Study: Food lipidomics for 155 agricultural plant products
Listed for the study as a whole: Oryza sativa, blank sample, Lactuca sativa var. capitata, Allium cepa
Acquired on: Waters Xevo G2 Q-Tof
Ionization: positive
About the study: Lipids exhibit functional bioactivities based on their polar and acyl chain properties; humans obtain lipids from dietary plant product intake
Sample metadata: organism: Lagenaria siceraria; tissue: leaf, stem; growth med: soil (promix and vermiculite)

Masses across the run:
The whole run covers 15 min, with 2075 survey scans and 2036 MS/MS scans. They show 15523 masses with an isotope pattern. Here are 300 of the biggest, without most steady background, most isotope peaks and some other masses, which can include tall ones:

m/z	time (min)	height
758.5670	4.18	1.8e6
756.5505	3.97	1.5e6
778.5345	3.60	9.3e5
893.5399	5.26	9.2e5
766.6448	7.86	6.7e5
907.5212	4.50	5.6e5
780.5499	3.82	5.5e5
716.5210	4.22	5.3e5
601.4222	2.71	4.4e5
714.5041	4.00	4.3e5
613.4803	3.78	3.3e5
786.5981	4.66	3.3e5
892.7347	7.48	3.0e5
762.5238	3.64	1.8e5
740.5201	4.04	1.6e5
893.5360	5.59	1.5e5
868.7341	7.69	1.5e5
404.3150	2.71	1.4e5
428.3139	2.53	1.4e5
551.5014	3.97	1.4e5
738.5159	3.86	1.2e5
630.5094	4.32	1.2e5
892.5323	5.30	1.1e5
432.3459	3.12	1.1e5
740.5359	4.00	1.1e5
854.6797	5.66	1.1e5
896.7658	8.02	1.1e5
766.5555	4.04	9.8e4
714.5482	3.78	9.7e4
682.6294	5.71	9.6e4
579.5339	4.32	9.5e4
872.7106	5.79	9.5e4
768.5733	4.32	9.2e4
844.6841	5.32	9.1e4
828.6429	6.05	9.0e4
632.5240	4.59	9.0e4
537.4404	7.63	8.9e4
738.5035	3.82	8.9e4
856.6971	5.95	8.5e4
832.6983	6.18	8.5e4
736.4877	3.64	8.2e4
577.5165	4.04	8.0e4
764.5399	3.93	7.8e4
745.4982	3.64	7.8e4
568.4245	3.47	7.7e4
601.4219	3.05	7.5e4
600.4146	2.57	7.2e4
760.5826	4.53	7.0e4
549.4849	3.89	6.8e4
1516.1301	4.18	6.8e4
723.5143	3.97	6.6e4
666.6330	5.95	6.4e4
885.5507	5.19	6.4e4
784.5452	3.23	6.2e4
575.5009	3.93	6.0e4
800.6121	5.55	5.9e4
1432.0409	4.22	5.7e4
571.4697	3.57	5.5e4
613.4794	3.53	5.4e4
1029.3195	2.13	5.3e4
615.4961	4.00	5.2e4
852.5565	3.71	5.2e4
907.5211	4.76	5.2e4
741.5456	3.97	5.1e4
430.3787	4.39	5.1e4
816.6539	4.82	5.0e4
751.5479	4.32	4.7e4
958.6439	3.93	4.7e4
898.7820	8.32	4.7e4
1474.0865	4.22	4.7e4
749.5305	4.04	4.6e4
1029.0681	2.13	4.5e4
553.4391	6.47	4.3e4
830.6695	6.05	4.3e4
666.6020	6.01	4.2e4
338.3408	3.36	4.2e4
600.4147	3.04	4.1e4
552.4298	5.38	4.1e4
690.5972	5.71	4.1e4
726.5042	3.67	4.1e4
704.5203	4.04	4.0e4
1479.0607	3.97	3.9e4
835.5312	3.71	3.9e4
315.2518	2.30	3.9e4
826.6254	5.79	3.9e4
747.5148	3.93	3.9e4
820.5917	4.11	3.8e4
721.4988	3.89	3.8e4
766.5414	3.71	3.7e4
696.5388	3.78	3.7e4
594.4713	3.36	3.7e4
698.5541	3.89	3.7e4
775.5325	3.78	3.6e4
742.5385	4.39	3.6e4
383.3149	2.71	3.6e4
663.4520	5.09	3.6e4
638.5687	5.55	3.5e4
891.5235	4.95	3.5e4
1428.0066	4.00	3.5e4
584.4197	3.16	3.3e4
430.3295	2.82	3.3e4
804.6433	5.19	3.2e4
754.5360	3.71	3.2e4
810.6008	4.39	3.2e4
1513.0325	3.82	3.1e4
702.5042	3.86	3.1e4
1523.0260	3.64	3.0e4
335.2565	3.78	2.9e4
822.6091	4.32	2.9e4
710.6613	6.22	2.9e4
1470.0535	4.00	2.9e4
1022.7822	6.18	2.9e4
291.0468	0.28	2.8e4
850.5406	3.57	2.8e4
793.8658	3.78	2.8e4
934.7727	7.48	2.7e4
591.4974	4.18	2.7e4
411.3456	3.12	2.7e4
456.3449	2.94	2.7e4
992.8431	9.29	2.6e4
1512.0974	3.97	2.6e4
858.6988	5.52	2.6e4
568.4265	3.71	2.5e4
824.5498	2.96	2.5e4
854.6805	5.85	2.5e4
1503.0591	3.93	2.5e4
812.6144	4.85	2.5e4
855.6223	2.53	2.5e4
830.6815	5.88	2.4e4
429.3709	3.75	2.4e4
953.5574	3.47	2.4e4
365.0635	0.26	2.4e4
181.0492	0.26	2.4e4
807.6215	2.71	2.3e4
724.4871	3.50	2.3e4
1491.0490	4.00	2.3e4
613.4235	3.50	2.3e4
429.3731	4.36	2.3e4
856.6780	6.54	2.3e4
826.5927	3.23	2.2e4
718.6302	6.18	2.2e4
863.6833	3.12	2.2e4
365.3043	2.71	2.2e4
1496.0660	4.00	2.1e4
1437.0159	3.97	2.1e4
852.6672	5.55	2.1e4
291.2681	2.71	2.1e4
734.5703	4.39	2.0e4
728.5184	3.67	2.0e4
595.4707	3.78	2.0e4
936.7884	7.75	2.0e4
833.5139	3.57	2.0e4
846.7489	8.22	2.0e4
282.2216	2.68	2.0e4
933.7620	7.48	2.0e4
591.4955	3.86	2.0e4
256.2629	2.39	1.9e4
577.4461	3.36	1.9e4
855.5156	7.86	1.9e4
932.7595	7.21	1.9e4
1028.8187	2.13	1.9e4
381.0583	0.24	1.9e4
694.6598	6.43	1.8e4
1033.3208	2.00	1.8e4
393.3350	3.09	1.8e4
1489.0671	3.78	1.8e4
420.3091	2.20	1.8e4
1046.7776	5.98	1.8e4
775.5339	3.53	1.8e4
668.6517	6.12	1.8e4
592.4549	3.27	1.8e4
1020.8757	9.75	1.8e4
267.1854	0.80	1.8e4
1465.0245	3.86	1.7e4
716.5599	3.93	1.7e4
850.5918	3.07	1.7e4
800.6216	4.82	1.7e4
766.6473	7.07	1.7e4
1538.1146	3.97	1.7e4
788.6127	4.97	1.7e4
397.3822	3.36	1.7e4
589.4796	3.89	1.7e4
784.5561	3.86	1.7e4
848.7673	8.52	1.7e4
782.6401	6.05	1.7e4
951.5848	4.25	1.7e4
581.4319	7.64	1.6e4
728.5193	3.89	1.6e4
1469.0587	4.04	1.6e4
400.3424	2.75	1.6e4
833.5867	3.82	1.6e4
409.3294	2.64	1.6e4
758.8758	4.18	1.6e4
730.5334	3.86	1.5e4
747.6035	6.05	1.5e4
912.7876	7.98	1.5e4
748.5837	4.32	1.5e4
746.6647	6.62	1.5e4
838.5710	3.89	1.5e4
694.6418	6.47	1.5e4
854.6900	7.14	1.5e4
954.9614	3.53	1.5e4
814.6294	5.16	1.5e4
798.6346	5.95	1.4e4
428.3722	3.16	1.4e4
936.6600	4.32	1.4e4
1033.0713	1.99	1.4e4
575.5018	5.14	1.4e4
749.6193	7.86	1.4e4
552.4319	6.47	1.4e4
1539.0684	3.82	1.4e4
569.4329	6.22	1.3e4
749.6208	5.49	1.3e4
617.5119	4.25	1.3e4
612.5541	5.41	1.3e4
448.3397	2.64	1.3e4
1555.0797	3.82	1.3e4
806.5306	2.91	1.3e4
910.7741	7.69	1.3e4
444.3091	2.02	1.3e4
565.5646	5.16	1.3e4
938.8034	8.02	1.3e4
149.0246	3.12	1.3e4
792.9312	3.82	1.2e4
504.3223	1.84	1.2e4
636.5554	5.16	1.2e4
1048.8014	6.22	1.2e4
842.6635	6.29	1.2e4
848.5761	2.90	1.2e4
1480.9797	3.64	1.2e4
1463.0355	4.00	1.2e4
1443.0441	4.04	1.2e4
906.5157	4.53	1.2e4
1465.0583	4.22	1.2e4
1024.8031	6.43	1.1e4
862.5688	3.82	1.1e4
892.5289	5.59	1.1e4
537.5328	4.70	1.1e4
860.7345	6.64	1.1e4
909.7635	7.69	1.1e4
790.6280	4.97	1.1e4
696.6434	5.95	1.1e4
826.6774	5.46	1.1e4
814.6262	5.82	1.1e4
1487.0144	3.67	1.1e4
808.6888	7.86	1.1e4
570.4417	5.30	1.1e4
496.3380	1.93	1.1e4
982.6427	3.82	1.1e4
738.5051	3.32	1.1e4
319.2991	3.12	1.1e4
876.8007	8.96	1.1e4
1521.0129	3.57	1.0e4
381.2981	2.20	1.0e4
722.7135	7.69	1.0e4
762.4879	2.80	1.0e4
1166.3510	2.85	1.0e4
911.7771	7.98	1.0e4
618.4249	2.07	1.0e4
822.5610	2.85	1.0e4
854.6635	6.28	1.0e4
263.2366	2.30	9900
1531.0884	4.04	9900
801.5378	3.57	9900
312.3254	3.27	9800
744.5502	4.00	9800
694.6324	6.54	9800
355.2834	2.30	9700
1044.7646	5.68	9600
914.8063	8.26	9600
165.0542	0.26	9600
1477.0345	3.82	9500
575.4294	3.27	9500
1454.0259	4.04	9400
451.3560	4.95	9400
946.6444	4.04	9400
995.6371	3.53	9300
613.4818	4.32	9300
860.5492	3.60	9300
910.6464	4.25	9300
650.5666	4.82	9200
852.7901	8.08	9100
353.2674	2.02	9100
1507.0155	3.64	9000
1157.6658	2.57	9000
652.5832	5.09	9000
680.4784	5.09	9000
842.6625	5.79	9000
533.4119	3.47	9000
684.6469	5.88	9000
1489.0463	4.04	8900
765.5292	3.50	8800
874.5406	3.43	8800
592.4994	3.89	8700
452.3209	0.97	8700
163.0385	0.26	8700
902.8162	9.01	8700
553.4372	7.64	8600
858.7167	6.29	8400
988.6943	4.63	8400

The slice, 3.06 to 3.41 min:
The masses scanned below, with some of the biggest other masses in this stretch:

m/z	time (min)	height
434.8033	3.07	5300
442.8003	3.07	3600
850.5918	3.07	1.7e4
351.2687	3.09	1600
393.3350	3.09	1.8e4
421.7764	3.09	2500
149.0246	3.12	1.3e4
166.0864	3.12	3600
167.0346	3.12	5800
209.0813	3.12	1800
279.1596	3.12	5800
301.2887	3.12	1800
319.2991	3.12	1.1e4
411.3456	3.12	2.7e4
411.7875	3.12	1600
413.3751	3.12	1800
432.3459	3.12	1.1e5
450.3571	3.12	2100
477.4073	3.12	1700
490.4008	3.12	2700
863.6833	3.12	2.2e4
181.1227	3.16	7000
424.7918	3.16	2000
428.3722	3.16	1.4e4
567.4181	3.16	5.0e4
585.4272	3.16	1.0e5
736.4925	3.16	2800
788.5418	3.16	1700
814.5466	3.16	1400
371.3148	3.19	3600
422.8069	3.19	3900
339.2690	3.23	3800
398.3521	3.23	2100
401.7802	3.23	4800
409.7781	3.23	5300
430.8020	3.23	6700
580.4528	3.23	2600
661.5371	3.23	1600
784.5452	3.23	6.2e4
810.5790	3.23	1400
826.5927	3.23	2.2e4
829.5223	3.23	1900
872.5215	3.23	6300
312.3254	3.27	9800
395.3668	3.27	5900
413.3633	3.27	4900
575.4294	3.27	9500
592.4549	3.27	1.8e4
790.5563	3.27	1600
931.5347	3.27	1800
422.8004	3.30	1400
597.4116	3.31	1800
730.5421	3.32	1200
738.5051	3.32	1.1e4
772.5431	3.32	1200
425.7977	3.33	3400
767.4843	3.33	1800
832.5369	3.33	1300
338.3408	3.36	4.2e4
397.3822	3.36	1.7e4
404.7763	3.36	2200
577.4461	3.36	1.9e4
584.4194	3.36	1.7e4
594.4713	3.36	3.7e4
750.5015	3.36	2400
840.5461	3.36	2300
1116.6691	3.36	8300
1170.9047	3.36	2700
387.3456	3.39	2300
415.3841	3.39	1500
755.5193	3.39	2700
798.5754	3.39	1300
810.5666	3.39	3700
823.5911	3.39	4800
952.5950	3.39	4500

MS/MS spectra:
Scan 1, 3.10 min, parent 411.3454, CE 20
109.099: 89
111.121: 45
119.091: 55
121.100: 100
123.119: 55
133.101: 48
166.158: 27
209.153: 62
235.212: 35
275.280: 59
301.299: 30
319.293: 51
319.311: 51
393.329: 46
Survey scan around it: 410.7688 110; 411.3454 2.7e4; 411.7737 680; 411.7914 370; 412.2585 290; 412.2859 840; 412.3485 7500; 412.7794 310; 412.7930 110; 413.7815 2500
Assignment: Tentative composition C25H47O4+. Some main peaks are unassigned, so the spectrum may be mixed.

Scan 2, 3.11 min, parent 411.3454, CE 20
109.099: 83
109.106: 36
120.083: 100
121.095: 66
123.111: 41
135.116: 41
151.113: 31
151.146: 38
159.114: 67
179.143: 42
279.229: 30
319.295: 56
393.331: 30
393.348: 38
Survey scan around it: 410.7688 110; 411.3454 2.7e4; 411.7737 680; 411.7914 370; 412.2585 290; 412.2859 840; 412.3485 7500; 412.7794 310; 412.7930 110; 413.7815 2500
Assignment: Small ions: 151.113 C10H15O+.

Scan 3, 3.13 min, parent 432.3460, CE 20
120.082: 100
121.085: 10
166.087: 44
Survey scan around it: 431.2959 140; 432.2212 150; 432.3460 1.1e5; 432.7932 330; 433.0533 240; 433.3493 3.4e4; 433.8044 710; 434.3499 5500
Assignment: Level 2: C27H45NO3 | [M+H]+ | CCCCCCCCCCCCCCCCCC(=O)NC(Cc1ccccc1)C(=O)O The spectrum does not place double bonds or branches.
Peaks: 166.087 = C9H12NO2+; 120.082 = C8H10N+

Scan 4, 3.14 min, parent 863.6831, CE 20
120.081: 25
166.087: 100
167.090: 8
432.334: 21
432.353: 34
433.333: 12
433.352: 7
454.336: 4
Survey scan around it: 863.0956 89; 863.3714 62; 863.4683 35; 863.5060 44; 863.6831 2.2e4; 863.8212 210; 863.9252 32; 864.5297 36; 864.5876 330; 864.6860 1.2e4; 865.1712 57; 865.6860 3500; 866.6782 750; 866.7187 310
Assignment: Appears at about the same time as scan 3, and together they fit one molecule, C27H45NO3, as [M+H]+ there and [2M+H]+ here. Without that clue: Tentatively N-Stearoyl phenylalanine, CCCCCCCCCCCCCCCCCC(=O)NC(Cc1ccccc1)C(=O)O or a related isomer (C27H45NO3, [2M+H]+). Another ion of the same compound would help confirm this.
Peaks: 433.352 = C24H49O6+; 433.333 = C27H45O4+; 432.353 = C30H44N2+•; 432.334 = C23H46NO6+; 166.087 = C9H12NO2+; 120.081 = C8H10N+

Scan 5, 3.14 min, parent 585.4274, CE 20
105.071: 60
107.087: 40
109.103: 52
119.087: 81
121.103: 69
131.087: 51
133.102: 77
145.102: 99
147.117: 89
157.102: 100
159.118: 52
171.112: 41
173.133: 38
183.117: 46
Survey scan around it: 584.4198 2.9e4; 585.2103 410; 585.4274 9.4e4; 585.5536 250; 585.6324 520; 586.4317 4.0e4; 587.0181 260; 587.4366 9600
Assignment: Likely formula C40H56O3 ([M+H]+, ion C40H57O3+).

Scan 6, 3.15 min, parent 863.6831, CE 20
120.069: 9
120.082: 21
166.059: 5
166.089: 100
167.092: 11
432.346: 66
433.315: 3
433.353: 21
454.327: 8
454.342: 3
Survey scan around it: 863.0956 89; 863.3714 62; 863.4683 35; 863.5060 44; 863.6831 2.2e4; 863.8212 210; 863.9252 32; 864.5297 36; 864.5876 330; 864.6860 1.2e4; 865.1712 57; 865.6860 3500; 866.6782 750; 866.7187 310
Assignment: Elutes with scan 3, and the two masses fit one molecule, C27H45NO3, as [M+H]+ there and [2M+H]+ here. That would make the ion C54H91N2O6+.

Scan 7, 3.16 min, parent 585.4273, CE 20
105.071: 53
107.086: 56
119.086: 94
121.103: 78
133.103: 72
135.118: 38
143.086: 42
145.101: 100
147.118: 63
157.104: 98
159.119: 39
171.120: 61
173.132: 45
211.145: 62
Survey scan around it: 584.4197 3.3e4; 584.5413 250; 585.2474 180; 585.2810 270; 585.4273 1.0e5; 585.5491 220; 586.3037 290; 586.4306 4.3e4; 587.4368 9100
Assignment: Likely Antheraxanthin, CC(C=CC=C(C)C=CC1=C(C)CC(O)CC1(C)C)=CC=CC=C(C)C=CC=C(C)C=CC12OC1(C)CC(O)CC2(C)C or a close isomer (C40H56O3, [M+H]+). Some main peaks are unassigned, so the spectrum may be mixed.

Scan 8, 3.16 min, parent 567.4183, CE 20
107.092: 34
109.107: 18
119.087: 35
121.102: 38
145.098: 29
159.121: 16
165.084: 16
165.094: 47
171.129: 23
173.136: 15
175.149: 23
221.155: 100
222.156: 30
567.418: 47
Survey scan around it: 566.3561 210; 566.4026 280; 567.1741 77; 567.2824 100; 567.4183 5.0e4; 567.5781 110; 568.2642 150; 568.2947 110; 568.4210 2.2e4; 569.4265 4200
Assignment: The ion is C40H55O2+. Another ion of the same compound would help confirm this. Some main peaks are unassigned, so the spectrum may be mixed.

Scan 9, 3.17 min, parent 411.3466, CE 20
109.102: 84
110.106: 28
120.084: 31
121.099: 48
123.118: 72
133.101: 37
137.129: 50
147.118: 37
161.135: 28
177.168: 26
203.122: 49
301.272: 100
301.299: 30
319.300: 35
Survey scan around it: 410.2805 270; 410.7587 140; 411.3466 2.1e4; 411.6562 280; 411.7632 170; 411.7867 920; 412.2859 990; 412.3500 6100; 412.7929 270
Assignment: Small ions: 147.118 C11H15+, 133.101 C10H13+, 123.118 C9H15+, 109.102 C8H13+.

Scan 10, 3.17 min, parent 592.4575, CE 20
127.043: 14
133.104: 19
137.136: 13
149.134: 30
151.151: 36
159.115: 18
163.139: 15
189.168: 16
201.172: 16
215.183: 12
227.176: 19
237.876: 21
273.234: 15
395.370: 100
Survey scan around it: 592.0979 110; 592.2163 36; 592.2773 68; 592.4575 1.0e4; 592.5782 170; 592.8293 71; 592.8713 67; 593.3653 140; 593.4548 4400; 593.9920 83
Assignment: The ion is C35H62NO6+. A better scan would help confirm this. Some main peaks are unassigned, so the spectrum may be mixed.

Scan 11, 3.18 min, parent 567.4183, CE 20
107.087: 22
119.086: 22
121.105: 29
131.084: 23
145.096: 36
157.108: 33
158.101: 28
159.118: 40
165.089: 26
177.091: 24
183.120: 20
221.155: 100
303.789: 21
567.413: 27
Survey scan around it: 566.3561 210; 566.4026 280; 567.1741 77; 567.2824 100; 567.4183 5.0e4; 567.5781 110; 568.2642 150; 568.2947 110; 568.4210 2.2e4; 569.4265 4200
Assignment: Tentative composition C40H55O2+.

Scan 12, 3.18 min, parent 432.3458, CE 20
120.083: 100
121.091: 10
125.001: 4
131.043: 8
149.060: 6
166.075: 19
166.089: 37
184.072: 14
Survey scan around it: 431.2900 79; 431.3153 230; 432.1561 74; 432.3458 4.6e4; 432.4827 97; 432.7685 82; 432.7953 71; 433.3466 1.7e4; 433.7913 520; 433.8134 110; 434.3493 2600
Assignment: The ion is C27H46NO3+. A better scan would help confirm this. Some main peaks are unassigned, so the spectrum may be mixed.

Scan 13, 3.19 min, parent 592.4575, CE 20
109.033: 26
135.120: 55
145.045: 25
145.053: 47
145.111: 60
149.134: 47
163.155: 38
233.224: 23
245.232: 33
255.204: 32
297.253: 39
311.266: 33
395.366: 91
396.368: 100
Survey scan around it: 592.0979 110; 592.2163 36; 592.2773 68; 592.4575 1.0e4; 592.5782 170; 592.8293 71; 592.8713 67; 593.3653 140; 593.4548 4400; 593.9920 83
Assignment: Tentative composition C35H62NO6+. Some main peaks are unassigned, so the spectrum may be mixed.

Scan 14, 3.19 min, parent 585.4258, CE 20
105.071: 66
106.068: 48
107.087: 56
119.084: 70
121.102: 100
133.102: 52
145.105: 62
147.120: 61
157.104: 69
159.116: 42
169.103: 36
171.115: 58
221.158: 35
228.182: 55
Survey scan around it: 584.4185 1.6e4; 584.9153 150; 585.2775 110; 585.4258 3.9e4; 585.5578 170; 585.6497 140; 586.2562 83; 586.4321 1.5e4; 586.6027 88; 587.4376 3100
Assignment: The ion is C40H57O3+. A better scan would help confirm this. Some main peaks are unassigned, so the spectrum may be mixed.

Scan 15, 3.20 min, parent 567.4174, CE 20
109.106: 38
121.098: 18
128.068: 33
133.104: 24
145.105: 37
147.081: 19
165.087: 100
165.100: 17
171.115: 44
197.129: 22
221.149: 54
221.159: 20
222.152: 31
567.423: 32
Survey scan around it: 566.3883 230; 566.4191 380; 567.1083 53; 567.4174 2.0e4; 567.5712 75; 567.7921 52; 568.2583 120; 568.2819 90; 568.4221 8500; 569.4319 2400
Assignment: The ion is C40H55O2+. Another ion of the same compound would help confirm this. Some main peaks are unassigned, so the spectrum may be mixed.

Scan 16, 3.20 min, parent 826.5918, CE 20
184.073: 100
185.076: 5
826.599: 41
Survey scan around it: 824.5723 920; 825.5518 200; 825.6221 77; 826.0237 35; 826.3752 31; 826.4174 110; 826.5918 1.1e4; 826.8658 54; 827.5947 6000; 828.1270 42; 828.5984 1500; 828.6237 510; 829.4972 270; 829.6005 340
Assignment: Tentative composition C46H85NO9P+.
Peaks: 826.599 = C46H85NO9P+ (precursor); 184.073 = C5H15NO4P+

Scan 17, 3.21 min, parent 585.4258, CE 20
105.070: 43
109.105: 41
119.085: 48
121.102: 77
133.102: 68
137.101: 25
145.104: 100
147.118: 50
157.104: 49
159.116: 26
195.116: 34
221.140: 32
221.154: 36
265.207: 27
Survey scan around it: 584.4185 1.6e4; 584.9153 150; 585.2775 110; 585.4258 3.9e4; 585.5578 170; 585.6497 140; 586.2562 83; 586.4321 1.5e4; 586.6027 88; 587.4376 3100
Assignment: The ion is C40H57O3+.

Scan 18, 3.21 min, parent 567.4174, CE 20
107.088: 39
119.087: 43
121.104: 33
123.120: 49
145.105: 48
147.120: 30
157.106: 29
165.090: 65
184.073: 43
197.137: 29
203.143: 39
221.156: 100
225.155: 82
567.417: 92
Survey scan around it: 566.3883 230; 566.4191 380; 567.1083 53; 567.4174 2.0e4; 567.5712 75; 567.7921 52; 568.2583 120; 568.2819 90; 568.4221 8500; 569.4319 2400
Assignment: Not annotated.

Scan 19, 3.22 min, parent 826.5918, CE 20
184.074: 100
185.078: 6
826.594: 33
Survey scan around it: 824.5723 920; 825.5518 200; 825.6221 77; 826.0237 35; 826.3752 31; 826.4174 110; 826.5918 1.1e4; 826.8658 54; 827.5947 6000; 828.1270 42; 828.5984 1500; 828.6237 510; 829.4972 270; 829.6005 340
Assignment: Likely the lipid PC 38:4;O (C46H84NO9P, [M+H]+).
Peaks: 826.594 = C46H85NO9P+ (precursor); 184.074 = C5H15NO4P+

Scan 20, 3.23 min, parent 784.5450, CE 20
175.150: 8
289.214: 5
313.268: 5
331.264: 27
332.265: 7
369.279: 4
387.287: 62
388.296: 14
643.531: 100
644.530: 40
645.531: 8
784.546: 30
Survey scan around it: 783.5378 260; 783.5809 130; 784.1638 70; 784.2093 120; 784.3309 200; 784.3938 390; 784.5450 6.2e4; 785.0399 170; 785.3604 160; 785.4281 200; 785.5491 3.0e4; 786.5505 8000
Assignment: Tentative composition C43H79NO9P+.
Peaks: 784.546 = C43H79NO9P+ (precursor); 643.531 = C41H71O5+ loss of C2H8NO4P; 388.296 = C25H40O3+•; 331.264 = C22H35O2+; 175.150 = C13H19+

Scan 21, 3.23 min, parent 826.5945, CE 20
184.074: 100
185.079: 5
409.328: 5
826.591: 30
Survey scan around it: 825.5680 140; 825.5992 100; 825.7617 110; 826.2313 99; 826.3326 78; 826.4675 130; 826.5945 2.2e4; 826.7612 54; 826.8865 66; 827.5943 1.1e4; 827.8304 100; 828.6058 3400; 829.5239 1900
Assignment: Tentative composition C46H85NO9P+.
Peaks: 826.591 = C46H85NO9P+ (precursor); 184.074 = C5H15NO4P+

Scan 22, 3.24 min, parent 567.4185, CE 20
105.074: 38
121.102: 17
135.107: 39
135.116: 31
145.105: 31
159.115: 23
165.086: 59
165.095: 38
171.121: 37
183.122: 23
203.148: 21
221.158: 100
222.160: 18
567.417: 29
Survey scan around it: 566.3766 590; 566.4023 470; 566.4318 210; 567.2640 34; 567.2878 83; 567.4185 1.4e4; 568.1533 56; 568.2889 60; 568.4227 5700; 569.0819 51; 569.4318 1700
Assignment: Tentative composition C40H55O2+. Another ion of the same compound would help confirm this. Some main peaks are unassigned, so the spectrum may be mixed.

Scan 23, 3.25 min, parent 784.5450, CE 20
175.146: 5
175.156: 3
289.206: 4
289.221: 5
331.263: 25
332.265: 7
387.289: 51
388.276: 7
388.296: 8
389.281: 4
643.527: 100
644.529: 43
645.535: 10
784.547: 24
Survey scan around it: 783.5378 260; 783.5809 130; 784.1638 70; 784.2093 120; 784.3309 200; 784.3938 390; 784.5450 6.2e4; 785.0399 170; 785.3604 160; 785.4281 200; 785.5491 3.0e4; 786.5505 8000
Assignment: Likely formula C43H78NO9P ([M+H]+, ion C43H79NO9P+).
Peaks: 784.547 = C43H79NO9P+ (precursor); 643.527 = C41H71O5+ loss of C2H8NO4P; 389.281 = C21H42O4P+; 387.289 = C25H39O3+; 331.263 = C22H35O2+

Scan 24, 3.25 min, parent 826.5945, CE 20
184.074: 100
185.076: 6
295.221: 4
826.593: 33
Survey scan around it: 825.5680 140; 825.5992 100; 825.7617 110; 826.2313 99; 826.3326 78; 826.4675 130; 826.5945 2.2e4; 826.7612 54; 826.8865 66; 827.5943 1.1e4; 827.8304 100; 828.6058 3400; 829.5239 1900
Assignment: Tentative composition C46H85NO9P+.
Peaks: 826.593 = C46H85NO9P+ (precursor); 184.074 = C5H15NO4P+

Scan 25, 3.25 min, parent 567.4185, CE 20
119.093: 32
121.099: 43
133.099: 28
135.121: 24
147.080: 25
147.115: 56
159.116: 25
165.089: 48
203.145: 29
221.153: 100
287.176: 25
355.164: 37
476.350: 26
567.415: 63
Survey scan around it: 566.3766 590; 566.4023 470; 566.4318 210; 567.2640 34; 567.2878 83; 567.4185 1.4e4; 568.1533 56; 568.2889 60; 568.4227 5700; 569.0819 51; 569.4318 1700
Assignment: Unknown.

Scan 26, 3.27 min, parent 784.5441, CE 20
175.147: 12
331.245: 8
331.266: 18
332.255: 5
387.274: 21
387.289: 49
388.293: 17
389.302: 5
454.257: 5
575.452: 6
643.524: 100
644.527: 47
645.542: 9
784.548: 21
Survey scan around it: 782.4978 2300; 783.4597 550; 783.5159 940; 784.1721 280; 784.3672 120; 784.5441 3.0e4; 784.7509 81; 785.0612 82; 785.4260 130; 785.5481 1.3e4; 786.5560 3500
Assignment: Likely the lipid PE 38:4;O (C43H78NO9P, [M+H]+).
Peaks: 784.548 = C43H79NO9P+ (precursor); 645.542 = C41H74O3P+ loss of C2H5NO6; 643.524 = C41H72O3P+ loss of C2H7NO6; 454.257 = C20H41NO8P+; 387.289 = C25H39O3+; 387.274 = C21H39O6+; 331.266 = C22H35O2+; 331.245 = C25H31+

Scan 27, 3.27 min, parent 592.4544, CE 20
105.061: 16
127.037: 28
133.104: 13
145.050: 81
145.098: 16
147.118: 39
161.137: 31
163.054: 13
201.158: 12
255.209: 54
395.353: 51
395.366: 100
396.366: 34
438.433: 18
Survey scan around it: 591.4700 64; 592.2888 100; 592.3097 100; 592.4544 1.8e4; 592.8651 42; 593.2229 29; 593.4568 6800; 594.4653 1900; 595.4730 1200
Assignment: The ion is C35H62NO6+. Likely class: Steroids and steroid derivatives.
Peaks: 438.433 = C28H56NO2+ loss of C7H6O4; 396.366 = C28H46N+ loss of C7H16O6; 395.366 = C29H47+ loss of C6H15NO6; 395.353 = C25H47O3+ loss of C10H15NO3; 163.054 = C13H7+; 147.118 = C11H15+; 145.050 = C6H9O4+

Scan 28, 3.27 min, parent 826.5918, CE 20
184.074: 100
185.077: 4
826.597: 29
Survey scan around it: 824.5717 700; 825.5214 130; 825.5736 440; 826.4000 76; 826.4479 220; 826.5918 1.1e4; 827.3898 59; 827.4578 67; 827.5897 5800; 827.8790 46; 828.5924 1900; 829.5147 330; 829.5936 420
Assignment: Tentative composition C46H85NO9P+.
Peaks: 826.597 = C46H85NO9P+ (precursor); 184.074 = C5H15NO4P+

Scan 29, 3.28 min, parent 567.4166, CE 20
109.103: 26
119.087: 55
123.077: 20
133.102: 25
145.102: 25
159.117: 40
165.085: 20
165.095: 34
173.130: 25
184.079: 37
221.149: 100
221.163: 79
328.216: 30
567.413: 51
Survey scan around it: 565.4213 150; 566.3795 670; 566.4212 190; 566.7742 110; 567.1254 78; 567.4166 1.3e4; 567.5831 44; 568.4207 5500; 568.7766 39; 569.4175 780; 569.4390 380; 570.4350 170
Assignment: Small ions: 159.117 C12H15+, 145.102 C11H13+, 133.102 C10H13+.

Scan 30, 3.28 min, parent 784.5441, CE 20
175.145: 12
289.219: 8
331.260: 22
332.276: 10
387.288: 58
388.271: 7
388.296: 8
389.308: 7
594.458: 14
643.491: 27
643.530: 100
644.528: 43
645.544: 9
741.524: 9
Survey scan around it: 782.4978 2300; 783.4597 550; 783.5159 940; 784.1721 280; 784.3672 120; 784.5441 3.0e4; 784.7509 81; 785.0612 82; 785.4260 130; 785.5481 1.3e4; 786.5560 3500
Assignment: Likely the lipid PE 38:4;O (C43H78NO9P, [M+H]+).
Peaks: 645.544 = C41H73O5+ loss of C2H6NO4P; 644.528 = C40H70NO5+ loss of C3H9O4P; 643.530 = C41H71O5+ loss of C2H8NO4P; 388.296 = C21H43NO3P+; 388.271 = C20H38NO6+; 387.288 = C25H39O3+

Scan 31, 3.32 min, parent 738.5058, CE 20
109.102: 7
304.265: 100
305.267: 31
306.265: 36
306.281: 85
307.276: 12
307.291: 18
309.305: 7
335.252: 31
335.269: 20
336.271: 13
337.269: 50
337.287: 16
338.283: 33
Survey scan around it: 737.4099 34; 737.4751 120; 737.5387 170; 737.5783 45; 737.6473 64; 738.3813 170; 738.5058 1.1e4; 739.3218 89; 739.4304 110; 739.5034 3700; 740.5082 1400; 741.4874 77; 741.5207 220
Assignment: Tentatively LNAPE 36:5|LNAPE 18:2/N-18:3, CCC=CCC=CCC=CCCCCCCCC(=O)NCCOP(=O)(O)OCC(O)COC(=O)CCCCCCCC=CCC=CCCCCC or a related isomer (C41H72NO8P, [M+H]+).
Peaks: 337.287 = C18H42O3P+; 336.271 = C24H34N+; 306.281 = C20H36NO+; 306.265 = C16H36NO4+; 304.265 = C20H34NO+; 109.102 = C8H13+

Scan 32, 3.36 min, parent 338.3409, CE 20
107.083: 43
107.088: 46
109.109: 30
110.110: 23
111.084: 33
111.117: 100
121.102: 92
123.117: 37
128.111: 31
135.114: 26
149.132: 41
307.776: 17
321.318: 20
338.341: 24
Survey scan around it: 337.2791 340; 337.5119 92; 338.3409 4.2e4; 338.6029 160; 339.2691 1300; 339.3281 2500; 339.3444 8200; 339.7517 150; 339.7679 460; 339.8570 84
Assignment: Tentative composition C22H44NO+.

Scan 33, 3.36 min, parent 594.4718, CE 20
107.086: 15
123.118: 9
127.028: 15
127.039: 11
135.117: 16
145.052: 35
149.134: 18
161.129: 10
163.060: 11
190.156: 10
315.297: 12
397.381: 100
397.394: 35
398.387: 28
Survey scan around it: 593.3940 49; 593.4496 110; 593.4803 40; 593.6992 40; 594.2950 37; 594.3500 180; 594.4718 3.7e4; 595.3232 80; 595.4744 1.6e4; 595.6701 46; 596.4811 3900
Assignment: The ion is C35H64NO6+. A better scan would help confirm this.

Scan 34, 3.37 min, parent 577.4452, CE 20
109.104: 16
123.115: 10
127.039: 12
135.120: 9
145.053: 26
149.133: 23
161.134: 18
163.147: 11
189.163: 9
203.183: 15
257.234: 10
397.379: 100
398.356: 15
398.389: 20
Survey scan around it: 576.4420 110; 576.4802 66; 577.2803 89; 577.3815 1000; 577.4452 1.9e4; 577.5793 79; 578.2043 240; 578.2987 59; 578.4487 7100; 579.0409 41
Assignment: Comes out with scan 33, and together they fit one molecule, C35H60O6, as [M+NH4]+ there and [M+H]+ here. So this ion is probably C35H61O6+.

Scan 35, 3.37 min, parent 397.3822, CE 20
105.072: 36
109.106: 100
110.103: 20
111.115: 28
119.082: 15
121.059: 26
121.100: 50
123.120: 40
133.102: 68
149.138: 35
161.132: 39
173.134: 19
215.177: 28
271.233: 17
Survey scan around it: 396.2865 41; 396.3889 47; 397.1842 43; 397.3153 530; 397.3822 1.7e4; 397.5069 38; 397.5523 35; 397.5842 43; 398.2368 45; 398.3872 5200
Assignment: Tentative composition C29H49+. Possibly formed in the source. Some main peaks are unassigned, so the spectrum may be mixed.

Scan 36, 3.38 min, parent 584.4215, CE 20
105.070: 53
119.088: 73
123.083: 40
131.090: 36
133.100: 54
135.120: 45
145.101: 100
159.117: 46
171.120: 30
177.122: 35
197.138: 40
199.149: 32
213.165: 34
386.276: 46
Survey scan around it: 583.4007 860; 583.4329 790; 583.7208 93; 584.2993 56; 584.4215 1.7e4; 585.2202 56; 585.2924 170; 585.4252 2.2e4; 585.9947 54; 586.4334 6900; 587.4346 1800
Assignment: Small ions: 159.117 C12H15+, 145.101 C11H13+, 105.070 C8H9+.

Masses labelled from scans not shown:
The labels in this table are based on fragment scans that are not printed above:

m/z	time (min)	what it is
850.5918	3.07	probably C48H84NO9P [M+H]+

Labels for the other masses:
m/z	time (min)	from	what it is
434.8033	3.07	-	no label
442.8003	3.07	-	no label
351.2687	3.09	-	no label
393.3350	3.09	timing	probably [M+H-H2O]+ of the molecule that gives 411.3456 (tentatively C25H46O4)
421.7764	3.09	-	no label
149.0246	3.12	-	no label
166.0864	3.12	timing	probably an in-source fragment of the molecule that gives 432.3459 (putatively CCCCCCCCCCCCCCCCCC(=O)NC(Cc1ccccc1)C(=O)O or an isomer)
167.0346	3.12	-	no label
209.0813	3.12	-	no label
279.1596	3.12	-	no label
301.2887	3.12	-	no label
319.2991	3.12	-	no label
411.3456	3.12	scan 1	tentatively C25H47O4+ (the spectrum may be mixed), which with 428.3722 and 393.3350 fits [M+H]+ of C25H46O4
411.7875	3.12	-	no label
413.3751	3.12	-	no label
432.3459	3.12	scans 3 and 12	putatively CCCCCCCCCCCCCCCCCC(=O)NC(Cc1ccccc1)C(=O)O or an isomer, C27H45NO3 [M+H]+
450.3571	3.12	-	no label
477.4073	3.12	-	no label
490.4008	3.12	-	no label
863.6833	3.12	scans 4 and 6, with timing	tentatively N-Stearoyl phenylalanine or an isomer, C27H45NO3 [2M+H]+, though it may just be [2M+H]+ of the molecule that gives 432.3459 (putatively CCCCCCCCCCCCCCCCCC(=O)NC(Cc1ccccc1)C(=O)O or an isomer)
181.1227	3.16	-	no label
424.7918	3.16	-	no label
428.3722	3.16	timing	probably [M+NH4]+ of the molecule that gives 411.3456 (tentatively C25H46O4)
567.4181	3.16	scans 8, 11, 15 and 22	probably C40H55O2+ (the spectrum may be mixed)
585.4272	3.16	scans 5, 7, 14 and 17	likely Antheraxanthin or an isomer, C40H56O3 [M+H]+ (the spectrum may be mixed)
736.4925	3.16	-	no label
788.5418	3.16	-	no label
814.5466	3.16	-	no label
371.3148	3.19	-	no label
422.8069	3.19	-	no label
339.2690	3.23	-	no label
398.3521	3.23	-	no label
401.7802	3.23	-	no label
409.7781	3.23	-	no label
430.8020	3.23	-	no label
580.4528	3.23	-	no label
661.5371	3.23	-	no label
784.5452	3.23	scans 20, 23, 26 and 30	likely PE 38:4;O, C43H78NO9P [M+H]+
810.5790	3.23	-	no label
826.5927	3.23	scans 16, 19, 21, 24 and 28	likely PC 38:4;O, C46H84NO9P [M+H]+
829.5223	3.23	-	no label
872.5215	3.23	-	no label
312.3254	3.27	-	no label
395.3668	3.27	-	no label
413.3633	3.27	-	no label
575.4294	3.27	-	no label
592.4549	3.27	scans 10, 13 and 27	probably C35H62NO6+ (the spectrum may be mixed)
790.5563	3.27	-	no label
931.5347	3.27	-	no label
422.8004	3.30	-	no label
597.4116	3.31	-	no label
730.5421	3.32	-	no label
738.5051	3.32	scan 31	tentatively LNAPE 36:5|LNAPE 18:2/N-18:3 or an isomer, C41H72NO8P [M+H]+
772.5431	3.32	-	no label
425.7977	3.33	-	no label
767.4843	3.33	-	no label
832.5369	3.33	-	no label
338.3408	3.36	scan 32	tentatively C22H44NO+
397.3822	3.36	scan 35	tentatively C29H49+ (the spectrum may be mixed)
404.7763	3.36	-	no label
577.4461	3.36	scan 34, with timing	probably [M+H]+ of the molecule that gives 594.4713 (C35H60O6)
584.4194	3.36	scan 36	no label
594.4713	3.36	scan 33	probably C35H64NO6+, which with 577.4461 and 1170.9047 fits [M+NH4]+ of C35H60O6
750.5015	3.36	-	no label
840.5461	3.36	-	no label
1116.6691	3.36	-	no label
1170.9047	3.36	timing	probably [2M+NH4]+ of the molecule that gives 594.4713 (C35H60O6)
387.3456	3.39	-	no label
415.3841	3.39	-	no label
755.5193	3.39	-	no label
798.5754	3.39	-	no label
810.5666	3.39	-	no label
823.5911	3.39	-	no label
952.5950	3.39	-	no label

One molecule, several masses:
- At 3.12 min, 2 masses probably come from one molecule, putatively CCCCCCCCCCCCCCCCCC(=O)NC(Cc1ccccc1)C(=O)O or an isomer (C27H45NO3): 432.3459 [M+H]+ and 166.0864 fragment.
- At 3.12 min, 3 masses probably come from one molecule, C25H46O4: 411.3456 [M+H]+, 428.3722 [M+NH4]+ and 393.3350 [M+H-H2O]+.
- At 3.36 min, 3 masses probably come from one molecule, C35H60O6: 594.4713 [M+NH4]+, 577.4461 [M+H]+ and 1170.9047 [2M+NH4]+.